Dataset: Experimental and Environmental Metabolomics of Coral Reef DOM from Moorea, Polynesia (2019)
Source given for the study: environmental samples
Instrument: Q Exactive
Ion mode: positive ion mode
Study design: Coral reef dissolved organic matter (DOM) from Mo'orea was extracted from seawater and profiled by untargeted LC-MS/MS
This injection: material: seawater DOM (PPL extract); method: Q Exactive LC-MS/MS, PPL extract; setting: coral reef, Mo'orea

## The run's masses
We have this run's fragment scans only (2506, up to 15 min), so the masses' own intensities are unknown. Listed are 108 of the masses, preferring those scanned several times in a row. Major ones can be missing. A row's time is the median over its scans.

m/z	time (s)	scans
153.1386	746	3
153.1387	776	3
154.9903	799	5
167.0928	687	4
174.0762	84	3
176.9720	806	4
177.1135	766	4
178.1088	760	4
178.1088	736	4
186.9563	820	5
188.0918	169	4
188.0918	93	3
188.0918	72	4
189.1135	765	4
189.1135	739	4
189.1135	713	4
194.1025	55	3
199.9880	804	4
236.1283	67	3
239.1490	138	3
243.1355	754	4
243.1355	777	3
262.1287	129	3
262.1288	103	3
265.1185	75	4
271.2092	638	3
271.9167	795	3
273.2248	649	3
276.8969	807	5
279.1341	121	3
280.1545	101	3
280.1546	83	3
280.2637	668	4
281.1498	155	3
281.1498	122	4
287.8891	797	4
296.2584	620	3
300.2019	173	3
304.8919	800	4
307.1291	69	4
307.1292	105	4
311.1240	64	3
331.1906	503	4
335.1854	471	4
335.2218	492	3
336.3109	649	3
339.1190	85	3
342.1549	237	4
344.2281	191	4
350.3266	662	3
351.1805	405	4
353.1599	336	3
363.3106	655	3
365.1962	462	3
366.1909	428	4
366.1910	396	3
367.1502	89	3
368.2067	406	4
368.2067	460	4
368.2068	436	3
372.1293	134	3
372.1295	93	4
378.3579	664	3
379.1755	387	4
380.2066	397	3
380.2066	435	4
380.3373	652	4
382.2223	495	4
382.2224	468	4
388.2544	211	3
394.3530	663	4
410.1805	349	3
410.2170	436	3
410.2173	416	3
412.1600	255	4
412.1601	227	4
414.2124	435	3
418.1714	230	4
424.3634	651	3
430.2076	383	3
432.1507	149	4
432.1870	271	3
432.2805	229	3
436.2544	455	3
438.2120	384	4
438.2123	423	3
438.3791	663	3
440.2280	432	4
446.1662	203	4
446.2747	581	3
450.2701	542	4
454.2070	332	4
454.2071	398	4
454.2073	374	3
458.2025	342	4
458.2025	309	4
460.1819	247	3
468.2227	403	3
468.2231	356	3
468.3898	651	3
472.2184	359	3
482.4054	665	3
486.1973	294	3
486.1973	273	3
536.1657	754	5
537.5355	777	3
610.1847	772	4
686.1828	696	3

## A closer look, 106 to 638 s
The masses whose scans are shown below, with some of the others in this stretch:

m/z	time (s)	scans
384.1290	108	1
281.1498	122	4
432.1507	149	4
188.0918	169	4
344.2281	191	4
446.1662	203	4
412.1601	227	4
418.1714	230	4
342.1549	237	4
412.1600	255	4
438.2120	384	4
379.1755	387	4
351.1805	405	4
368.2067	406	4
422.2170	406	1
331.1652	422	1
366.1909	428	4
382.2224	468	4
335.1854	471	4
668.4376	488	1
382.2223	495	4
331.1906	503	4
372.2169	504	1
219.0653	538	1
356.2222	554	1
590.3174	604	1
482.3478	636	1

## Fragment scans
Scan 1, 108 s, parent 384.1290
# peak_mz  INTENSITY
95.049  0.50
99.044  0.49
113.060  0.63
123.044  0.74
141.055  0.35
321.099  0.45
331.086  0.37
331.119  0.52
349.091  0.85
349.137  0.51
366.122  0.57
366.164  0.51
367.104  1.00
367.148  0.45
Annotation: The ion is C17H22NO9+. This ion alone may not settle the call. Confidence 0.91.
Peak assignments:
m/z 367.104 C17H19O9+ loss of NH3
m/z 349.091 C17H17O8+ loss of H2O + NH3
m/z 141.055 C7H9O3+
m/z 123.044 C7H7O2+
m/z 113.060 C6H9O2+
m/z 99.044 C5H7O2+
m/z 95.049 C6H7O+

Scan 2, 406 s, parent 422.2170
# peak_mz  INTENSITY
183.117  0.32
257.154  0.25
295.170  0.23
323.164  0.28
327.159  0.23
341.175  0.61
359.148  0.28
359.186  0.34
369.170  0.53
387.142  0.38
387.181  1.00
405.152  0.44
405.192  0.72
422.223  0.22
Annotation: C22H32NO7+; most likely C22H28O7 as [M+NH4]+. No structure assigned. Confidence 0.96.
Peak assignments:
m/z 422.223 C22H32NO7+ precursor
m/z 405.192 C22H29O7+ loss of NH3
m/z 387.181 C22H27O6+ loss of H2O + NH3
m/z 369.170 C22H25O5+ loss of 2 H2O + NH3
m/z 359.186 C21H27O5+ loss of CH5NO2
m/z 359.148 C20H23O6+
m/z 341.175 C21H25O4+
m/z 327.159 C20H23O4+
m/z 323.164 C21H23O3+
m/z 295.170 C20H23O2+
m/z 257.154 C17H21O2+
m/z 183.117 C14H15+

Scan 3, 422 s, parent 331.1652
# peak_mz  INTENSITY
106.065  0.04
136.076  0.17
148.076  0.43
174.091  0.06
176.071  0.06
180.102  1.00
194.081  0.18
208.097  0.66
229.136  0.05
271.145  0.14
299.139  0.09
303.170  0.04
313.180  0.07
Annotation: The ion is C18H23N2O4+. Confidence 1.00.
Peak assignments:
m/z 303.170 C17H23N2O3+ loss of CO
m/z 299.139 C17H19N2O3+ loss of CH4O
m/z 271.145 C16H19N2O2+ loss of C2H4O2
m/z 208.097 C11H14NO3+
m/z 194.081 C10H12NO3+
m/z 180.102 C10H14NO2+
m/z 176.071 C10H10NO2+
m/z 174.091 C11H12NO+
m/z 148.076 C9H10NO+
m/z 136.076 C8H10NO+
m/z 106.065 C7H8N+

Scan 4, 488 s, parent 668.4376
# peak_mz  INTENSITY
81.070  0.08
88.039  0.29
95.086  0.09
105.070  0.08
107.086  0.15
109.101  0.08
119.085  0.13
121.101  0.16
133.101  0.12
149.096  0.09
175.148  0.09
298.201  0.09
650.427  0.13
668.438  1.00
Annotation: The ion is C36H62NO10+. Confidence 1.00.
Peak assignments:
m/z 668.438 C36H62NO10+ precursor
m/z 650.427 C36H60NO9+ loss of H2O
m/z 298.201 C16H28NO4+
m/z 175.148 C13H19+
m/z 149.096 C10H13O+
m/z 133.101 C10H13+
m/z 121.101 C9H13+
m/z 119.085 C9H11+
m/z 109.101 C8H13+
m/z 107.086 C8H11+
m/z 105.070 C8H9+
m/z 95.086 C7H11+
m/z 88.039 C3H6NO2+
m/z 81.070 C6H9+

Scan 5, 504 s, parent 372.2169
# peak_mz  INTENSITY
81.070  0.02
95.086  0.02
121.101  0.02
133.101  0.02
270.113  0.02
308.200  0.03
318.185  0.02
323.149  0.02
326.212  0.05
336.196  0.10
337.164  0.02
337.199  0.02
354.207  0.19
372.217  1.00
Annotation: The ion is C22H30NO4+. Confidence 1.00.
Peak assignments:
m/z 372.217 C22H30NO4+ precursor
m/z 354.207 C22H28NO3+ loss of H2O
m/z 336.196 C22H26NO2+ loss of 2 H2O
m/z 326.212 C21H28NO2+ loss of CH2O2
m/z 318.185 C22H24NO+ loss of 3 H2O
m/z 270.113 C16H16NO3+
m/z 133.101 C10H13+
m/z 121.101 C9H13+
m/z 95.086 C7H11+
m/z 81.070 C6H9+

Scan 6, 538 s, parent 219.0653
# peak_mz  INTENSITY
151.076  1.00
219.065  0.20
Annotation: Ion formula probably C12H11O4+. Confidence 0.77.

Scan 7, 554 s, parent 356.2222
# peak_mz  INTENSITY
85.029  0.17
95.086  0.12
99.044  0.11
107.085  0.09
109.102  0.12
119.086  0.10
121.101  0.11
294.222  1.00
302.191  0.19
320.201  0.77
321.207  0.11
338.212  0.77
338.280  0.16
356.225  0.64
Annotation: The ion is C22H30NO3+. Confidence 0.97.
Peak assignments:
m/z 356.225 C22H30NO3+ precursor
m/z 338.212 C22H28NO2+ loss of H2O
m/z 320.201 C22H26NO+ loss of 2 H2O
m/z 302.191 C22H24N+ loss of 3 H2O
m/z 294.222 C21H28N+ loss of CH2O3
m/z 121.101 C9H13+
m/z 119.086 C9H11+
m/z 109.102 C8H13+
m/z 107.085 C8H11+
m/z 99.044 C5H7O2+
m/z 95.086 C7H11+
m/z 85.029 C4H5O2+

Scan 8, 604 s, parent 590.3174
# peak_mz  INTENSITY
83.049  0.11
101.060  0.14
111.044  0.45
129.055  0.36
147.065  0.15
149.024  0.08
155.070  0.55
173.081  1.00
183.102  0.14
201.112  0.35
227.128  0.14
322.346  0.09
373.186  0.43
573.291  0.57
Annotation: C28H48NO12+; most likely C28H44O12 as [M+NH4]+. No structure assigned. Confidence 0.95.
Peak assignments:
m/z 573.291 C28H45O12+ loss of NH3
m/z 373.186 C18H29O8+
m/z 322.346 C22H44N+
m/z 227.128 C12H19O4+
m/z 201.112 C10H17O4+
m/z 183.102 C10H15O3+
m/z 173.081 C8H13O4+
m/z 155.070 C8H11O3+
m/z 149.024 C8H5O3+
m/z 147.065 C6H11O4+
m/z 129.055 C6H9O3+
m/z 111.044 C6H7O2+
m/z 101.060 C5H9O2+
m/z 83.049 C5H7O+

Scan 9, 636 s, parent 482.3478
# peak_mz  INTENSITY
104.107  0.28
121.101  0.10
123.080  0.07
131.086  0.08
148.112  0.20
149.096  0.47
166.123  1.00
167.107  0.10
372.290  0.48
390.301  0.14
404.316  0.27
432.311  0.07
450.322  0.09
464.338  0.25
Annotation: The ion is C27H48NO6+. Confidence 0.97.
Peak assignments:
m/z 464.338 C27H46NO5+ loss of H2O
m/z 450.322 C26H44NO5+ loss of CH4O
m/z 432.311 C26H42NO4+
m/z 404.316 C25H42NO3+ loss of C2H6O3
m/z 390.301 C24H40NO3+ loss of C3H8O3
m/z 372.290 C24H38NO2+
m/z 167.107 C10H15O2+
m/z 166.123 C10H16NO+
m/z 149.096 C10H13O+
m/z 148.112 C10H14N+
m/z 131.086 C10H11+
m/z 123.080 C8H11O+
m/z 121.101 C9H13+
m/z 104.107 C5H14NO+

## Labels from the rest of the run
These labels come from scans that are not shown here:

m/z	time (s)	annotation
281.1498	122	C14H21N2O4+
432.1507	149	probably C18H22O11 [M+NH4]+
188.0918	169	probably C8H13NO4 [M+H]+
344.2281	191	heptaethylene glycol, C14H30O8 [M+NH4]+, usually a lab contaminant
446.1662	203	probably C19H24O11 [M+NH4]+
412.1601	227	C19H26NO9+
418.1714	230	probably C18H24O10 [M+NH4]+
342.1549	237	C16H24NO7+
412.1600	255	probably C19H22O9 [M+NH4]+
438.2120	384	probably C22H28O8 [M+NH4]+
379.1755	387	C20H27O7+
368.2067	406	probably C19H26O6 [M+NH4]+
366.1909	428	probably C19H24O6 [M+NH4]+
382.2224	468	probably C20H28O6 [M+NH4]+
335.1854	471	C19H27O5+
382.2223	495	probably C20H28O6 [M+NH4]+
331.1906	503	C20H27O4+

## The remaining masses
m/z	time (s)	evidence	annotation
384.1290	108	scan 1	probably C17H22NO9+
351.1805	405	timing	probably [M+H]+ of the molecule that gives 368.2067 (C19H26O6)
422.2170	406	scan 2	probably C22H28O7 [M+NH4]+
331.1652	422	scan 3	C18H23N2O4+
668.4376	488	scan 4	C36H62NO10+
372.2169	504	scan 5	C22H30NO4+
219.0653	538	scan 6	tentatively C12H11O4+
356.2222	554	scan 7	C22H30NO3+
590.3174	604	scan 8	probably C28H44O12 [M+NH4]+
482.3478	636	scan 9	C27H48NO6+

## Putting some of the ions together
- At 406 s, 2 masses probably come from one molecule, C19H26O6: 368.2067 [M+NH4]+ and 351.1805 [M+H]+.